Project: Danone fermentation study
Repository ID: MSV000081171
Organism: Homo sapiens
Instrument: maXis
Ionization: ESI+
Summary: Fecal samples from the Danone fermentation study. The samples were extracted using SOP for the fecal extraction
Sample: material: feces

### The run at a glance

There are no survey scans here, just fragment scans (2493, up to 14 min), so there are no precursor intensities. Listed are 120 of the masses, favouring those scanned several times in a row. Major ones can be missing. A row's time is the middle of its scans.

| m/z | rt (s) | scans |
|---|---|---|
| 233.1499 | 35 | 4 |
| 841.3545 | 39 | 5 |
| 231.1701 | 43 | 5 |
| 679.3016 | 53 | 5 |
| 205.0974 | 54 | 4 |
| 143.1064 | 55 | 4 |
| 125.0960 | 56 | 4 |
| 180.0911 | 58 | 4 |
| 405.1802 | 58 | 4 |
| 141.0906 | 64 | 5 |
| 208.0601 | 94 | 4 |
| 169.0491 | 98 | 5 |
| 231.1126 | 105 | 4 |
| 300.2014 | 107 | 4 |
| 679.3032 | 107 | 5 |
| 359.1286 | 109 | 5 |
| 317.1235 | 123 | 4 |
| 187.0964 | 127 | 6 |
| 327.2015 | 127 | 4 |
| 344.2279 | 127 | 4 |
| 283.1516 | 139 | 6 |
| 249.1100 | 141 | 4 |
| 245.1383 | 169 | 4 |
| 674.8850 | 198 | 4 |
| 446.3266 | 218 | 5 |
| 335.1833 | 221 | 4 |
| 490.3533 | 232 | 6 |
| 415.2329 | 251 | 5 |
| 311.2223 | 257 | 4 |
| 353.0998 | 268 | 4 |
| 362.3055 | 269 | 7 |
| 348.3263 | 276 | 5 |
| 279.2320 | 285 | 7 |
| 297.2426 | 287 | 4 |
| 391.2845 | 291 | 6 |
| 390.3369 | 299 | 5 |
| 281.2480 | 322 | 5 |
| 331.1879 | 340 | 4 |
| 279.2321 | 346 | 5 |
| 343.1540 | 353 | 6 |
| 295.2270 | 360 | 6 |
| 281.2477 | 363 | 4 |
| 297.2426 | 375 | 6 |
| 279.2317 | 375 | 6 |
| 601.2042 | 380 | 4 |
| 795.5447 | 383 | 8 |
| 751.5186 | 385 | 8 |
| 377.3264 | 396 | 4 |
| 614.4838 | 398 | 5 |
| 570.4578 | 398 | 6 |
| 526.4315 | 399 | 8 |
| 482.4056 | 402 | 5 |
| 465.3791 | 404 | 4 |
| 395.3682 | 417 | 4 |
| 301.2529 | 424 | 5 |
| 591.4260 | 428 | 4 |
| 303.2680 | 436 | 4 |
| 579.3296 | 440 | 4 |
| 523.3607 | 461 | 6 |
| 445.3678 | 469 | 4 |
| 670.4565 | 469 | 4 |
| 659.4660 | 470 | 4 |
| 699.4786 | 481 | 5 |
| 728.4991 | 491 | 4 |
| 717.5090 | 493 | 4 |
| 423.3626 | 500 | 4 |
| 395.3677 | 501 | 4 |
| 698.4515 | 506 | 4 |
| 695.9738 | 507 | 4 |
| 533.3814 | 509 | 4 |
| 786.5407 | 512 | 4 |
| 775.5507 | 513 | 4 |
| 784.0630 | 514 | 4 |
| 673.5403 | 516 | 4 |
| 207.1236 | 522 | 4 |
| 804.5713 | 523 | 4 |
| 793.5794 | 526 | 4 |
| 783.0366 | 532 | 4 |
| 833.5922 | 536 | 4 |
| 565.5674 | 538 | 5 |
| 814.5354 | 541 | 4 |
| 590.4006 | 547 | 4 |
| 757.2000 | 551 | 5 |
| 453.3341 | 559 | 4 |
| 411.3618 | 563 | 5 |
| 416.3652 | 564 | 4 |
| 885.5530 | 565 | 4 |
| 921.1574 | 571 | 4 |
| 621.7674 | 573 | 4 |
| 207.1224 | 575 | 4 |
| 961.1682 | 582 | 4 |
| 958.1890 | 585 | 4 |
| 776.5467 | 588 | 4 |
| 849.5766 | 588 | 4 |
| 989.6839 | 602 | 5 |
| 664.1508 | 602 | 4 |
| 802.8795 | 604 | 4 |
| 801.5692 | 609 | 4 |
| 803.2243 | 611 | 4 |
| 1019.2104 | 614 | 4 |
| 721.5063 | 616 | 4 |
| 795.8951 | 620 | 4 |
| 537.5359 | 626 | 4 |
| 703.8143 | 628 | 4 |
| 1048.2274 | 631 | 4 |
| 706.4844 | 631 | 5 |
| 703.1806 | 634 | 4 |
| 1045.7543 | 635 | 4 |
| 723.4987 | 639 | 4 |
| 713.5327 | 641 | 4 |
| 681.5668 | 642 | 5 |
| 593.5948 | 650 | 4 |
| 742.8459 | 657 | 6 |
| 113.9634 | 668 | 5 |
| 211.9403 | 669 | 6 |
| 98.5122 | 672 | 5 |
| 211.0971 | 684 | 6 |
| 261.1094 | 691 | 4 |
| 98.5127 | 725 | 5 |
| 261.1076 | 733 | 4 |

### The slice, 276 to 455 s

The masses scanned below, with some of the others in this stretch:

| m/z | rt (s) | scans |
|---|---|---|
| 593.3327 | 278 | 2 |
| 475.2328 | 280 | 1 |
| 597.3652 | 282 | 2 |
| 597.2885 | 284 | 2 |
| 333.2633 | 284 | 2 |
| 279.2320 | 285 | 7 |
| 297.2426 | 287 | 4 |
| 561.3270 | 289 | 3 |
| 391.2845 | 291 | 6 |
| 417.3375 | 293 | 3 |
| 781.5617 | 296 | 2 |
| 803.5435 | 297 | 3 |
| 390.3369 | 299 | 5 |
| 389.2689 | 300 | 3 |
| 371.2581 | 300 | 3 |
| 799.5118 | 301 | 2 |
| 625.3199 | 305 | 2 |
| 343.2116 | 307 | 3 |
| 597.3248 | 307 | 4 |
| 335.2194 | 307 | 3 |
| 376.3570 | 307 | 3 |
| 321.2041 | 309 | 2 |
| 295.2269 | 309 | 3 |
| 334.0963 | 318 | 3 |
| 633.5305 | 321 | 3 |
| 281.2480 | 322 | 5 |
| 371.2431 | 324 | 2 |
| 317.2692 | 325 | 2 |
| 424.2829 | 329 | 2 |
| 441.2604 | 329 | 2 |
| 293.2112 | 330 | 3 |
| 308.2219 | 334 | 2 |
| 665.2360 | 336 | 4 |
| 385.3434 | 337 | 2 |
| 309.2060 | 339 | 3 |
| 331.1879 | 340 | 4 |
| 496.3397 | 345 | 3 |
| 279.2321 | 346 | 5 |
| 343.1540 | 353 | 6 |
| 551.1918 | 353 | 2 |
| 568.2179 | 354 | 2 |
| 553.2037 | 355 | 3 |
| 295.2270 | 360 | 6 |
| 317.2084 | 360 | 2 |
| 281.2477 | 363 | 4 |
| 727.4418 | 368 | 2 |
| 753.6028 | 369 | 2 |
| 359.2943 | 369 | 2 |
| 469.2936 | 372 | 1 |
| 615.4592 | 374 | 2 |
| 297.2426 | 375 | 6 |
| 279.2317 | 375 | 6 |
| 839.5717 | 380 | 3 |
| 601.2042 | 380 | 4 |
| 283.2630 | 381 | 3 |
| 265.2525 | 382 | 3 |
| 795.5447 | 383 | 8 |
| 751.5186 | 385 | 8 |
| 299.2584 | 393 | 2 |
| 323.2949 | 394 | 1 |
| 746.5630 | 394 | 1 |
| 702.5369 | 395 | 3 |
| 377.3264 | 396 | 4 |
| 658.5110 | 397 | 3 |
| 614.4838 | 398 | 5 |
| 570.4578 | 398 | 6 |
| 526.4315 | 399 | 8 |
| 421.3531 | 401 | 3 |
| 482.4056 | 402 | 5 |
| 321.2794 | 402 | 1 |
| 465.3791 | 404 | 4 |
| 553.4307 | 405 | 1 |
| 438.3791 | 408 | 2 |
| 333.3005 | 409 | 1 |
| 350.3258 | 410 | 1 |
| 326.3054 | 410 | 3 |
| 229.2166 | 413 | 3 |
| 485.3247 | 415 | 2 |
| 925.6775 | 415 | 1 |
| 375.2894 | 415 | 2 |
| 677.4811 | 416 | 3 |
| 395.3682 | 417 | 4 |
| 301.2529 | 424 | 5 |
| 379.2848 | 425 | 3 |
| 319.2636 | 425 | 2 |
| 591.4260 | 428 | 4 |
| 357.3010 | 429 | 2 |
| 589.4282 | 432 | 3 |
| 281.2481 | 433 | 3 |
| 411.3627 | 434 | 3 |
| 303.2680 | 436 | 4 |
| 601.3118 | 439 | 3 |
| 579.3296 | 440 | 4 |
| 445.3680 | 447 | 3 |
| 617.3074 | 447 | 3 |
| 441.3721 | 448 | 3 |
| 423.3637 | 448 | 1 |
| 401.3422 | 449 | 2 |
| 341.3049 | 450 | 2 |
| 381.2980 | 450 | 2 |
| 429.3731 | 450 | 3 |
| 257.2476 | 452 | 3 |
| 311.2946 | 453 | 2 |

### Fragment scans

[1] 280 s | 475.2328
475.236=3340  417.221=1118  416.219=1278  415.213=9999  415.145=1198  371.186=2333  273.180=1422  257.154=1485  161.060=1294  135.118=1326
Ion formula probably C26H35O8+.

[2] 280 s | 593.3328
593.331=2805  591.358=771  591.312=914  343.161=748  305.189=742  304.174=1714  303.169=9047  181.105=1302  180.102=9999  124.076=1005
C33H45N4O6+; most likely C33H44N4O6 as [M+H]+. No structure assigned.

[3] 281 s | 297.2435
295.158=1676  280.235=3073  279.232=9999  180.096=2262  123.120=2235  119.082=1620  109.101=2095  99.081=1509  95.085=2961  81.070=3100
Ion formula probably C18H33O3+. A better scan would help confirm this.

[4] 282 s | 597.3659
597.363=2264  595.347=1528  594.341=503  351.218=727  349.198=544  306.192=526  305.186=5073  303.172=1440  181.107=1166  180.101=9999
[M+H]+ of C33H48N4O6; best candidate, uncertain: Stercobilinogen, CCC1C(=O)NC(Cc2[nH]c(Cc3[nH]c(CC4NC(=O)C(C)C4CC)c(C)c3CCC(=O)O)c(CCC(=O)O)c2C)C1C.
Possible structures for C33H48N4O6 [M+H]+ (probability): Stercobilinogen, CCC1C(=O)NC(Cc2[nH]c(Cc3[nH]c(CC4NC(=O)C(C)C4CC)c(C)c3CCC(=O)O)c(CCC(=O)O)c2C)C1C: 0.69; something else: 0.31
Peaks: 180.101 C10H14NO2+; 303.172 C20H21N3+•; 305.186 C17H25N2O3+; 351.218 C21H27N4O+; 597.363 C33H49N4O6+ (precursor)

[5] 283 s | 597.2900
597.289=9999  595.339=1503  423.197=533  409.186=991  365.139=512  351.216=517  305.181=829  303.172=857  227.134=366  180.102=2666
Ion formula probably C28H46NaO12+. This ion alone may not settle the call.

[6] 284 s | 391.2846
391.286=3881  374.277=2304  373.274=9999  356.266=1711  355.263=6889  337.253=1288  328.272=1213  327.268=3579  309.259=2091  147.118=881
[M+H]+ of C24H38O4; best candidate, uncertain: 12-Ketolithocholic acid, CC(CCC(=O)O)C1CCC2C3CCC4CC(O)CCC4(C)C3CC(=O)C12C.
Possible structures for C24H38O4 [M+H]+ (probability): 12-Ketolithocholic acid, CC(CCC(=O)O)C1CCC2C3CCC4CC(O)CCC4(C)C3CC(=O)C12C: 0.58; CC(CCC(=O)O)C1CCC2C3CCC4CCCCC4(C)C3C(=O)C(O)C12C: 0.07; 3beta-Hydroxy-11-oxo-5beta-cholan-24-oic Acid, CC(CCC(=O)O)C1CCC2C3CCC4CC(O)CCC4(C)C3C(=O)CC12C: 0.04; 3a,7k-chenodeoxy-cholic-acid, CC(CCC(=O)O)C1CCC2C3C(=O)CC4CC(O)CCC4(C)C3CCC12C: 0.04; 7beta-Hydroxy-12-oxo-5beta-cholan-24-oic Acid, CC(CCC(=O)O)C1CCC2C3C(O)CC4CCCCC4(C)C3CC(=O)C12C: 0.04; something else: 0.23
Peaks: 327.268 C23H35O+ (loss of CH2O2 + H2O); 337.253 C24H33O+ (loss of 3 H2O); 355.263 C24H35O2+ (loss of 2 H2O); 373.274 C24H37O3+ (loss of H2O); 391.286 C24H39O4+ (precursor)

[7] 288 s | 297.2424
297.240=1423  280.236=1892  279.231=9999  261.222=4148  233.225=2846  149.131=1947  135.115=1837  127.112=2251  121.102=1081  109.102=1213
The ion is C18H33O3+.
Peaks: 109.102 C8H13+; 121.102 C9H13+; 127.112 C8H15O+; 149.131 C11H17+; 233.225 C17H29+ (loss of CH2O2 + H2O); 279.231 C18H31O2+ (loss of H2O); 297.240 C18H33O3+ (precursor)

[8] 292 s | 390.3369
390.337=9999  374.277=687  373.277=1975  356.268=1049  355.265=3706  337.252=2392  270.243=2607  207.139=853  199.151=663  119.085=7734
The ion is C25H44NO2+.
Peaks: 119.085 C9H11+; 270.243 C16H32NO2+; 390.337 C25H44NO2+ (precursor)

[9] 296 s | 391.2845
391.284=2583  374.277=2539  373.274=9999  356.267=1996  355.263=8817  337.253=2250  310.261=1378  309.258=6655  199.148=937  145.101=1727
[M+H]+, C24H38O4, CC(CCC(=O)O)C1CCC2C3CCC4CC(O)CCC4(C)C3CC(=O)C12C, 12-Ketolithocholic acid [level 2].
Peaks: 145.101 C11H13+; 199.148 C15H19+; 309.258 C23H33+; 337.253 C24H33O+ (loss of 3 H2O); 355.263 C24H35O2+ (loss of 2 H2O); 373.274 C24H37O3+ (loss of H2O); 391.284 C24H39O4+ (precursor)

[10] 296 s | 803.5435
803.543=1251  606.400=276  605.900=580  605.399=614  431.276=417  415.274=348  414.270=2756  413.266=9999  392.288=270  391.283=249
The ion is C48H76NaO8+.
Peaks: 413.266 C24H38NaO4+; 431.276 C24H40NaO5+; 803.543 C48H76NaO8+ (precursor)

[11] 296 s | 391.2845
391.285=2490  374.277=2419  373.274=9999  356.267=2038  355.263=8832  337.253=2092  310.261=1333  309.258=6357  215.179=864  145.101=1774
C24H38O4, seen as [M+H]+. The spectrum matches 12-Ketolithocholic acid, CC(CCC(=O)O)C1CCC2C3CCC4CC(O)CCC4(C)C3CC(=O)C12C (MSI level 2).
Peaks: 145.101 C11H13+; 215.179 C16H23+; 309.258 C23H33+; 355.263 C24H35O2+ (loss of 2 H2O); 373.274 C24H37O3+ (loss of H2O); 391.285 C24H39O4+ (precursor)

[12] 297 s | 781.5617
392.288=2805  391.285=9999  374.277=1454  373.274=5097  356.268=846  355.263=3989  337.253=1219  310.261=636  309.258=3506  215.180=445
The ion is C48H77O8+.
Peaks: 215.180 C16H23+; 309.258 C23H33+; 337.253 C24H33O+; 355.263 C24H35O2+; 391.285 C24H39O4+

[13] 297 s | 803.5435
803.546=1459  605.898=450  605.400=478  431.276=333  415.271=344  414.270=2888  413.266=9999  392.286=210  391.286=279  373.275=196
The ion is C48H76NaO8+.
Peaks: 413.266 C24H38NaO4+; 605.400 C33H58NaO8+; 803.546 C48H76NaO8+ (precursor)

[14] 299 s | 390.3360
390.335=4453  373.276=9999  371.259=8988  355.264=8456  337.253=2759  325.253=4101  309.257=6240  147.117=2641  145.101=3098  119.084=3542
Ion formula probably C25H44NO2+. A better scan would help confirm this. Much of the strong signal is not assigned to this ion.

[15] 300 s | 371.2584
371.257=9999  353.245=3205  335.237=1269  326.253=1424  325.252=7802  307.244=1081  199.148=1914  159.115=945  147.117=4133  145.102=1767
The ion is C24H35O3+.
Possible structures for C24H34O3 [M+H]+ (probability): CC(CCC(=O)O)C1CCC2C3C=CC4C=CCCC4(C)C3CC(=O)C12C (in silico): 0.10; 3-Oxo-5beta-chola-8(14),11-dien-24-oic Acid, CC(CCC(=O)O)C1CCC2=C3CCC4CC(=O)CCC4(C)C3C=CC21C: 0.04; something else: 0.86
Peaks: 145.102 C11H13+; 147.117 C11H15+; 199.148 C15H19+; 325.252 C23H33O+ (loss of CH2O2); 335.237 C24H31O+ (loss of 2 H2O); 371.257 C24H35O3+ (precursor)

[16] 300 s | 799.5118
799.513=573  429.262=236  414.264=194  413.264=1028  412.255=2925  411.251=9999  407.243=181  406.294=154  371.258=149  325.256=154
The ion is C48H72NaO8+.
Peaks: 411.251 C24H36NaO4+; 413.264 C24H38NaO4+; 799.513 C48H72NaO8+ (precursor)

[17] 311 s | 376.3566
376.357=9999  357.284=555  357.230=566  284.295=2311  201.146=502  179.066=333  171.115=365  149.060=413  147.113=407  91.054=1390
Ion formula probably C25H46NO+.

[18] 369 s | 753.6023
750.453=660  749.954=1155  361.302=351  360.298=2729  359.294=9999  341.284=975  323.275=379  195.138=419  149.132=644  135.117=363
The ion is C48H81O6+.
Peaks: 149.132 C11H17+; 195.138 C12H19O2+; 341.284 C24H37O+; 359.294 C24H39O2+

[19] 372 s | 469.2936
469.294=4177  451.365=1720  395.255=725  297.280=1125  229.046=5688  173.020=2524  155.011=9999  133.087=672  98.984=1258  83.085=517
[M+H]+ of LPG O-16:1, C22H45O8P.
Peaks: 83.085 C6H11+; 98.984 H4O4P+; 155.011 C3H8O5P+; 173.020 C3H10O6P+; 395.255 C19H40O6P+ (loss of C3H6O2); 469.294 C22H46O8P+ (precursor)

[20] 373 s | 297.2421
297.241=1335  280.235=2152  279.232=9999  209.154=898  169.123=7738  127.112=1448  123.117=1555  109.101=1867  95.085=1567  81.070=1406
The ion is C18H33O3+.
Peaks: 81.070 C6H9+; 95.085 C7H11+; 109.101 C8H13+; 123.117 C9H15+; 127.112 C8H15O+; 169.123 C10H17O2+; 279.232 C18H31O2+ (loss of H2O); 297.241 C18H33O3+ (precursor)

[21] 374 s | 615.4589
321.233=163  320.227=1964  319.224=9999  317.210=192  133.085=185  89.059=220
The ion is C36H64NaO6+.
Peaks: 319.224 C18H32NaO3+

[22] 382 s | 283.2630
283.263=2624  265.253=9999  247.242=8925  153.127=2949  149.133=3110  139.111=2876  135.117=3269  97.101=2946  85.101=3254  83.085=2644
The ion is C18H35O2+.
Peaks: 83.085 C6H11+; 85.101 C6H13+; 97.101 C7H13+; 135.117 C10H15+; 139.111 C9H15O+; 149.133 C11H17+; 153.127 C10H17O+; 247.242 C18H31+ (loss of 2 H2O); 265.253 C18H33O+ (loss of H2O); 283.263 C18H35O2+ (precursor)

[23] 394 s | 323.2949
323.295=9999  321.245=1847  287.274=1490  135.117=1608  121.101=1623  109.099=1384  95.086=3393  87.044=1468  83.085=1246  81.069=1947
The ion is C21H39O2+.
Peaks: 81.069 C6H9+; 83.085 C6H11+; 87.044 C4H7O2+; 95.086 C7H11+; 121.101 C9H13+; 135.117 C10H15+; 323.295 C21H39O2+ (precursor)

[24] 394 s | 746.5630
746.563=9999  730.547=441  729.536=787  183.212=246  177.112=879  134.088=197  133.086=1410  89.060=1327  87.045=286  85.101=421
C37H80NO13+; most likely C37H76O13 as [M+NH4]+. No structure assigned. Class: Organooxygen compounds.
Possible structures for C37H76O13 [M+NH4]+ (probability): CCCCCCCCCCCCCOCCOCCOCCOCCOCCOCCOCCOCCOCCOCCOCCOCCO: 0.34; CC(C)CCCCCCCCCCOCCOCCOCCOCCOCCOCCOCCOCCOCCOCCOCCOCCO: 0.06; something else: 0.60
Peaks: 85.101 C6H13+; 87.045 C4H7O2+; 89.060 C4H9O2+; 133.086 C6H13O3+; 177.112 C8H17O4+; 729.536 C37H77O13+ (loss of NH3); 746.563 C37H80NO13+ (precursor)

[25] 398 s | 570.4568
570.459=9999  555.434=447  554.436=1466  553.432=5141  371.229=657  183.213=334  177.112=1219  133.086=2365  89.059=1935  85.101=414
C29H64NO9+; most likely C29H60O9 as [M+NH4]+. No structure assigned. Class: Organooxygen compounds.
Possible structures for C29H60O9 [M+NH4]+ (probability): CCCCCCCCCCCCCOCCOCCOCCOCCOCCOCCOCCOCCO: 0.33; CC(C)CCCCCCCCCCOCCOCCOCCOCCOCCOCCOCCOCCO: 0.07; something else: 0.60
Peaks: 85.101 C6H13+; 89.059 C4H9O2+; 133.086 C6H13O3+; 177.112 C8H17O4+; 553.432 C29H61O9+ (loss of NH3); 570.459 C29H64NO9+ (precursor)

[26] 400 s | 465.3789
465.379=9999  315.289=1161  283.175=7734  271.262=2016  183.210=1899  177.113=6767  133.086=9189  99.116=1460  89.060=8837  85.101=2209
C25H53O7+; most likely C25H52O7 as [M+H]+. No structure assigned.
Possible structures for C25H52O7 [M+H]+ (probability): CCCCCCCCCCCCCOCCOCCOCCOCCOCCOCCO: 0.34; CC(C)CCCCCCCCCCOCCOCCOCCOCCOCCOCCO: 0.13; something else: 0.53
Peaks: 85.101 C6H13+; 99.116 C7H15+; 183.210 C13H27+; 271.262 C17H35O2+; 283.175 C12H27O7+; 315.289 C19H39O3+; 465.379 C25H53O7+ (precursor)

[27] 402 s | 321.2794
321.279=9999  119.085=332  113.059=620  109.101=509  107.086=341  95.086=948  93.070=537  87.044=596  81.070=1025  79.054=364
The ion is C21H37O2+.
Peaks: 79.054 C6H7+; 81.070 C6H9+; 87.044 C4H7O2+; 93.070 C7H9+; 95.086 C7H11+; 107.086 C8H11+; 109.101 C8H13+; 113.059 C6H9O2+; 119.085 C9H11+; 321.279 C21H37O2+ (precursor)

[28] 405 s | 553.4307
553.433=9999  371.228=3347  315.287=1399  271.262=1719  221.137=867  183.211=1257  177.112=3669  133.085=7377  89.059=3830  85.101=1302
C29H61O9+; most likely C29H60O9 as [M+H]+. No structure assigned. Class: Organooxygen compounds.
Possible structures for C29H60O9 [M+H]+ (probability): CCCCCCCCCCCCCOCCOCCOCCOCCOCCOCCOCCOCCO: 0.36; CC(C)CCCCCCCCCCOCCOCCOCCOCCOCCOCCOCCOCCO: 0.05; something else: 0.59
Peaks: 85.101 C6H13+; 89.059 C4H9O2+; 133.085 C6H13O3+; 177.112 C8H17O4+; 183.211 C13H27+; 221.137 C10H21O5+; 271.262 C17H35O2+; 553.433 C29H61O9+ (precursor)

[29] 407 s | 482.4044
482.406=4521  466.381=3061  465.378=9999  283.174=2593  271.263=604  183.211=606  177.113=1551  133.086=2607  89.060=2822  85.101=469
Elutes with scan 26, and together they fit one molecule, C25H52O7, as [M+H]+ there and [M+NH4]+ here. The ion is then C25H56NO7+.
Possible structures for C25H52O7 [M+NH4]+ (probability): CCCCCCCCCCCCCOCCOCCOCCOCCOCCOCCO: 0.33; CC(C)CCCCCCCCCCOCCOCCOCCOCCOCCOCCO: 0.15; something else: 0.52
Peaks: 85.101 C6H13+; 183.211 C13H27+; 283.174 C12H27O7+; 465.378 C25H53O7+ (loss of NH3); 482.406 C25H56NO7+ (precursor)

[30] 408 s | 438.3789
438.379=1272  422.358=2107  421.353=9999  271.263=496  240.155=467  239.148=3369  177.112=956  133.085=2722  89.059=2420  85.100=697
C23H52NO6+; most likely C23H48O6 as [M+NH4]+. No structure assigned. Class: Organooxygen compounds.
Possible structures for C23H48O6 [M+NH4]+ (probability): 2-[2-[2-[2-(2-tridecoxyethoxy)ethoxy]ethoxy]ethoxy]ethanol, CCCCCCCCCCCCCOCCOCCOCCOCCOCCO: 0.37; CCCCCCCCCCC(C)COCCOCCOCCOCCOCCO (in silico): 0.03; something else: 0.60
Peaks: 85.100 C6H13+; 239.148 C10H23O6+; 421.353 C23H49O6+ (loss of NH3)

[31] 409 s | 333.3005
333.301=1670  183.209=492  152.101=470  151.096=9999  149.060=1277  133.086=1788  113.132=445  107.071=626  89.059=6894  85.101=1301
The ion is C19H41O4+.
Peaks: 85.101 C6H13+; 107.071 C4H11O3+; 113.132 C8H17+; 151.096 C6H15O4+; 333.301 C19H41O4+ (precursor)

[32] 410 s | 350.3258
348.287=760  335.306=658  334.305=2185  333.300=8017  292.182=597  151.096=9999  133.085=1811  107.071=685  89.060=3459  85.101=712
C19H44NO4+; most likely C19H40O4 as [M+NH4]+. No structure assigned.
Possible structures for C19H40O4 [M+NH4]+ (probability): 2-[2-(2-tridecoxyethoxy)ethoxy]ethanol, CCCCCCCCCCCCCOCCOCCOCCO: 0.50; something else: 0.50
Peaks: 85.101 C6H13+; 107.071 C4H11O3+; 151.096 C6H15O4+; 333.300 C19H41O4+ (loss of NH3)

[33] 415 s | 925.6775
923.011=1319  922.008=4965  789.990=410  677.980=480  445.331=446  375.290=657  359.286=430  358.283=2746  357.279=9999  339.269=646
Ion formula probably C56H93O10+. Class: Steroids and steroid derivatives.
Possible structures for C28H46O5 [2M+H]+ (probability): CC(CCC(=O)OCC=CCO)C1CCC2C3CCC4CC(O)CCC4(C)C3CC(O)C12C: 0.25; CCCC(=O)OC1CCC2(C)C(C1)CC(O)C1C2CCC2(C)C(C(C)CCC(=O)O)CCC12 (in silico): 0.07; CC(C)C(=O)OC1CCC2(C)C(CCC3C2CC(O)C2(C)C(C(C)CCC(=O)O)CCC32)C1: 0.06; CC(CCC(=O)O)C1CCC2C3C(O)CC4CC(OCC=CCO)CCC4(C)C3CCC12C: 0.04; something else: 0.58
Peaks: 357.279 C24H37O2+; 445.331 C28H45O4+

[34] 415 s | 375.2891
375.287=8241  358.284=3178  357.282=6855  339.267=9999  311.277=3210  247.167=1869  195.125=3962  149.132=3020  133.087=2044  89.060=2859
The ion is C24H39O3+.

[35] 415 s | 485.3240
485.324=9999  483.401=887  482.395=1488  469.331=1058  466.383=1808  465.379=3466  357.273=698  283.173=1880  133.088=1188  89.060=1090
Ion formula probably C30H45O5+. A better scan would help confirm this.

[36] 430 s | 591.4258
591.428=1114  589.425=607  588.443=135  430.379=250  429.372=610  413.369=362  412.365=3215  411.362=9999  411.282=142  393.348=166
C35H59O7+; most likely C35H58O7 as [M+H]+. No structure assigned.
Possible structures for C35H58O7 [M+H]+ (probability): CCC(CCC(C)C1CCC2C3C(=O)C=C4CC(OC5OC(CO)C(O)C(O)C5O)CCC4(C)C3CCC12C)C(C)C: 0.47; something else: 0.53
Peaks: 411.362 C29H47O+; 429.372 C29H49O2+; 591.428 C35H59O7+ (precursor)

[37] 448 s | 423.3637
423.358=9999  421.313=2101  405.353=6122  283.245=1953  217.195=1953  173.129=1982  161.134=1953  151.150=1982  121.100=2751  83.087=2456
Losses from the precursor: H2O to 405.353.

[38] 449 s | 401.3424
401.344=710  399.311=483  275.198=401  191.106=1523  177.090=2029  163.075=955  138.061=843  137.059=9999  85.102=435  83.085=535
Ion formula probably C27H45O2+. A better scan would help confirm this.
Peaks: 83.085 C6H11+; 137.059 C8H9O2+; 163.075 C10H11O2+; 177.090 C11H13O2+; 191.106 C12H15O2+; 401.344 C27H45O2+ (precursor)

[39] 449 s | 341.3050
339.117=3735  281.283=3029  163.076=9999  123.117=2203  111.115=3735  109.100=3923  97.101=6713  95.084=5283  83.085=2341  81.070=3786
The ion is C21H41O3+.
Peaks: 81.070 C6H9+; 83.085 C6H11+; 95.084 C7H11+; 97.101 C7H13+; 109.100 C8H13+; 123.117 C9H15+; 281.283 C19H37O+ (loss of C2H4O2)

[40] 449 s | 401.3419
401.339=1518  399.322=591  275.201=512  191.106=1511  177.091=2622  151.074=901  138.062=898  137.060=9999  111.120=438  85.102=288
The ion is C27H45O2+.
Peaks: 137.060 C8H9O2+; 151.074 C9H11O2+; 177.091 C11H13O2+; 191.106 C12H15O2+; 275.201 C18H27O2+; 401.339 C27H45O2+ (precursor)

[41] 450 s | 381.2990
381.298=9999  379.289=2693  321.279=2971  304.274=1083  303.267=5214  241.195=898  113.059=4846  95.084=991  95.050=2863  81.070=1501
Ion formula probably C23H41O4+. A better scan would help confirm this.
Possible structures for C23H40O4 [M+H]+ (probability): Persin, CCCCCC=CCC=CCCCCCCCC(=O)CC(O)COC(C)=O: 0.11; methyl 8-[4-(2-acetyloxyoctyl)cyclobut-2-en-1-yl]octanoate, CCCCCCC(CC1C=CC1CCCCCCCC(=O)OC)OC(C)=O: 0.04; isopersin, CCCCCC=CCC=CCCCCCCCC(=O)CC(CO)OC(C)=O: 0.03; something else: 0.82
Peaks: 81.070 C6H9+; 113.059 C6H9O2+; 303.267 C21H35O+ (loss of C2H6O3); 321.279 C21H37O2+ (loss of C2H4O2); 381.298 C23H41O4+ (precursor)

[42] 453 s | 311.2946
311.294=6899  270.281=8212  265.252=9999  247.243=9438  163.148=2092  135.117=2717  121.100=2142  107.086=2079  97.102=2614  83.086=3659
C20H39O2+; most likely C20H38O2 as [M+H]+. No structure assigned.
Peaks: 83.086 C6H11+; 97.102 C7H13+; 107.086 C8H11+; 121.100 C9H13+; 135.117 C10H15+; 163.148 C12H19+; 247.243 C18H31+; 265.252 C18H33O+ (loss of C2H6O); 311.294 C20H39O2+ (precursor)

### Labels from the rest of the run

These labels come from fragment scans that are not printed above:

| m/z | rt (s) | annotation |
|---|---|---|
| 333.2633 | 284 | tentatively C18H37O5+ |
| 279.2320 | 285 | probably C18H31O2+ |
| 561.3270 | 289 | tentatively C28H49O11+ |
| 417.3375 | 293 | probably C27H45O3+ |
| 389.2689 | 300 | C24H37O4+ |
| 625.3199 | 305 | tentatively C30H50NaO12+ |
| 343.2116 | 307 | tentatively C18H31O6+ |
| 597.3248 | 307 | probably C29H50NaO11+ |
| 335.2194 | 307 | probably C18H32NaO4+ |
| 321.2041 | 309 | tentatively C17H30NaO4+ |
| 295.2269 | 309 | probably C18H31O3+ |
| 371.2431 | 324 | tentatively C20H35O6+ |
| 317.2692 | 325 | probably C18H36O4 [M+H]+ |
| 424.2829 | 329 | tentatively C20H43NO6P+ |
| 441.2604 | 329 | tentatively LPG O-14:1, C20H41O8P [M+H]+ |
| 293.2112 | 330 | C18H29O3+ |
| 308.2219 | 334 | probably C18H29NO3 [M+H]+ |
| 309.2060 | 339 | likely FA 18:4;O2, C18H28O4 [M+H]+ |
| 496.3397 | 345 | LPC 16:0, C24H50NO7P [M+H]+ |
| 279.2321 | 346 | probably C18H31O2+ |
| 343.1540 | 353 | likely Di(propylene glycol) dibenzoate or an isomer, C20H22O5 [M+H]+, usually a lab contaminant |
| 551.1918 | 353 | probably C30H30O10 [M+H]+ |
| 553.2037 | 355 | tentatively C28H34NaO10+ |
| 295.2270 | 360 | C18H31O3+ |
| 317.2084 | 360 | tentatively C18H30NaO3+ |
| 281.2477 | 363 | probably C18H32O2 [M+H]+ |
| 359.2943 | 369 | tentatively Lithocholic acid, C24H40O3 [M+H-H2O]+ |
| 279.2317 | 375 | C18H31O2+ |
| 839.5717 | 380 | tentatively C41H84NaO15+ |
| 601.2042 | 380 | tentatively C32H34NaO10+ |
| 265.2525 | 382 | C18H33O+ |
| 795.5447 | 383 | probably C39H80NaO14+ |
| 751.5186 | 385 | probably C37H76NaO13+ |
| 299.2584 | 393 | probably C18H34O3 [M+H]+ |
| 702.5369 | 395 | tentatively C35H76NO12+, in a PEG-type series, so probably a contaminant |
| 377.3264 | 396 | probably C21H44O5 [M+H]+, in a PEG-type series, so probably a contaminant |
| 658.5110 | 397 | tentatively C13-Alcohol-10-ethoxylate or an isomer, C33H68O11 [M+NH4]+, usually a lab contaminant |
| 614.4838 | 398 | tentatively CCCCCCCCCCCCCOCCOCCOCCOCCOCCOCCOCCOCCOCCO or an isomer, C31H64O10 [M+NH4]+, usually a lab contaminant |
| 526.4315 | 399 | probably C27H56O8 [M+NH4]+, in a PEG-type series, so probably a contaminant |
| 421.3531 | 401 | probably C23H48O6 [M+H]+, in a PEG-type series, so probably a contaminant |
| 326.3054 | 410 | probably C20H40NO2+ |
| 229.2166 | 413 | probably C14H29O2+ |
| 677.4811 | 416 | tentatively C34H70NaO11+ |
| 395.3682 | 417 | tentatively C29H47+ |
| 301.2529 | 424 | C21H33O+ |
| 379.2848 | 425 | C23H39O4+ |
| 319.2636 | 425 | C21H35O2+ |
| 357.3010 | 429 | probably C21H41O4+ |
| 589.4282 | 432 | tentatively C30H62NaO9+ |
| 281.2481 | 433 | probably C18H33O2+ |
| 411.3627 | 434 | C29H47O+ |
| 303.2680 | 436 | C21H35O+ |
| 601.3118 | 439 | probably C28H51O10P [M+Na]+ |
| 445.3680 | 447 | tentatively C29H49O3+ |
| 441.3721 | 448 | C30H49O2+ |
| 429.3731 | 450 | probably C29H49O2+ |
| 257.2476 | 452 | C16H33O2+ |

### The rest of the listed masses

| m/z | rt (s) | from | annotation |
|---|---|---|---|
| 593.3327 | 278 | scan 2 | probably C33H44N4O6 [M+H]+ |
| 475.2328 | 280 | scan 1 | tentatively C26H35O8+ |
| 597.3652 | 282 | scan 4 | tentatively Stercobilinogen, C33H48N4O6 [M+H]+ |
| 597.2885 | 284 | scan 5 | tentatively C28H46NaO12+ |
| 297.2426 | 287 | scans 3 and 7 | tentatively C18H33O3+ |
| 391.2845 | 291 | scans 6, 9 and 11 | putatively 12-Ketolithocholic acid, C24H38O4 [M+H]+ |
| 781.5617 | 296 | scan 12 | C48H77O8+ |
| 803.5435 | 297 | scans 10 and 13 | C48H76NaO8+ |
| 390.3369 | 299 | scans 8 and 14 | C25H44NO2+ |
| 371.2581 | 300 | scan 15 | C24H35O3+ |
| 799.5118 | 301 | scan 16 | C48H72NaO8+ |
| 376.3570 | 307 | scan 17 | tentatively C25H46NO+ |
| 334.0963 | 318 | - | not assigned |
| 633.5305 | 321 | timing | probably [2M+H]+ of the molecule that gives 317.2692 (C18H36O4) |
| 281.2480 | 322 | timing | probably [M+H-2H2O]+ of the molecule that gives 317.2692 (C18H36O4) |
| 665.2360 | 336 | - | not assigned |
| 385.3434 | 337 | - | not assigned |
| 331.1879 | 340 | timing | probably [M+Na]+ of the molecule that gives 309.2060 (likely FA 18:4;O2) |
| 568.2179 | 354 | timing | probably [M+NH4]+ of the molecule that gives 551.1918 (C30H30O10) |
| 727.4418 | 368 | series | likely a PEG-type polymer or detergent, one of a series 44.026 Da apart in neutral mass |
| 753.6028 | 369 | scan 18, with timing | probably [2M+H]+ of the molecule that gives 359.2943 (tentatively Lithocholic acid) |
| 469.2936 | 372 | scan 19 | LPG O-16:1, C22H45O8P [M+H]+ |
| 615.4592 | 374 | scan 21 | C36H64NaO6+ |
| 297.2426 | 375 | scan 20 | C18H33O3+ |
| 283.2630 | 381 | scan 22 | C18H35O2+ |
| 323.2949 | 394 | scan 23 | C21H39O2+ |
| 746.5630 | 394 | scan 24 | probably C37H76O13 [M+NH4]+, in a PEG-type series, so probably a contaminant |
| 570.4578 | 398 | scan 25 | probably C29H60O9 [M+NH4]+, in a PEG-type series, so probably a contaminant |
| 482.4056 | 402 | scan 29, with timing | probably [M+NH4]+ of the molecule that gives 465.3791 (C25H52O7), in a PEG-type series, so probably a contaminant |
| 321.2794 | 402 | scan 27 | C21H37O2+ |
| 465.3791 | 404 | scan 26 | probably C25H52O7 [M+H]+, in a PEG-type series, so probably a contaminant |
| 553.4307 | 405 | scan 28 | probably C29H60O9 [M+H]+, in a PEG-type series, so probably a contaminant |
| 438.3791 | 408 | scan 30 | probably C23H48O6 [M+NH4]+, in a PEG-type series, so probably a contaminant |
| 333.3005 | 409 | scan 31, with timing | probably [M+H]+ of the molecule that gives 350.3258 (C19H40O4), in a PEG-type series, so probably a contaminant |
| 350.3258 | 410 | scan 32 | probably C19H40O4 [M+NH4]+, in a PEG-type series, so probably a contaminant |
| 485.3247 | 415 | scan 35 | tentatively C30H45O5+ |
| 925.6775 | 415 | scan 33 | tentatively C56H93O10+ |
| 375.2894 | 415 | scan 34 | probably C24H39O3+ |
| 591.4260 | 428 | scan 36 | probably C35H58O7 [M+H]+ |
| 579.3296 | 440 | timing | probably [M+H]+ of the molecule that gives 601.3118 (C28H51O10P) |
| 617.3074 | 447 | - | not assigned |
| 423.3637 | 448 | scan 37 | not assigned |
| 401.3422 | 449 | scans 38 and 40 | tentatively C27H45O2+ |
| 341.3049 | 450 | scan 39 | C21H41O3+ |
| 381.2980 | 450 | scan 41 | tentatively C23H41O4+ |
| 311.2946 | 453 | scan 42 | probably C20H38O2 [M+H]+ |

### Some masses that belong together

- At 325 s, 3 masses probably come from one molecule, C18H36O4: 317.2692 [M+H]+, 281.2480 [M+H-2H2O]+ and 633.5305 [2M+H]+.
- At 339 s, 2 masses probably come from one molecule, likely FA 18:4;O2 (C18H28O4): 309.2060 [M+H]+ and 331.1879 [M+Na]+.
- At 353 s, 2 masses probably come from one molecule, C30H30O10: 551.1918 [M+H]+ and 568.2179 [M+NH4]+.
- At 369 s, 2 masses probably come from one molecule, tentatively Lithocholic acid (C24H40O3): 359.2943 [M+H-H2O]+ and 753.6028 [2M+H]+.
- At 404 s, 2 masses probably come from one molecule, C25H52O7, in a PEG-type series, so probably a contaminant: 465.3791 [M+H]+ and 482.4056 [M+NH4]+.
- At 410 s, 2 masses probably come from one molecule, C19H40O4, in a PEG-type series, so probably a contaminant: 350.3258 [M+NH4]+ and 333.3005 [M+H]+.
- At 439 s, 2 masses probably come from one molecule, C28H51O10P: 601.3118 [M+Na]+ and 579.3296 [M+H]+.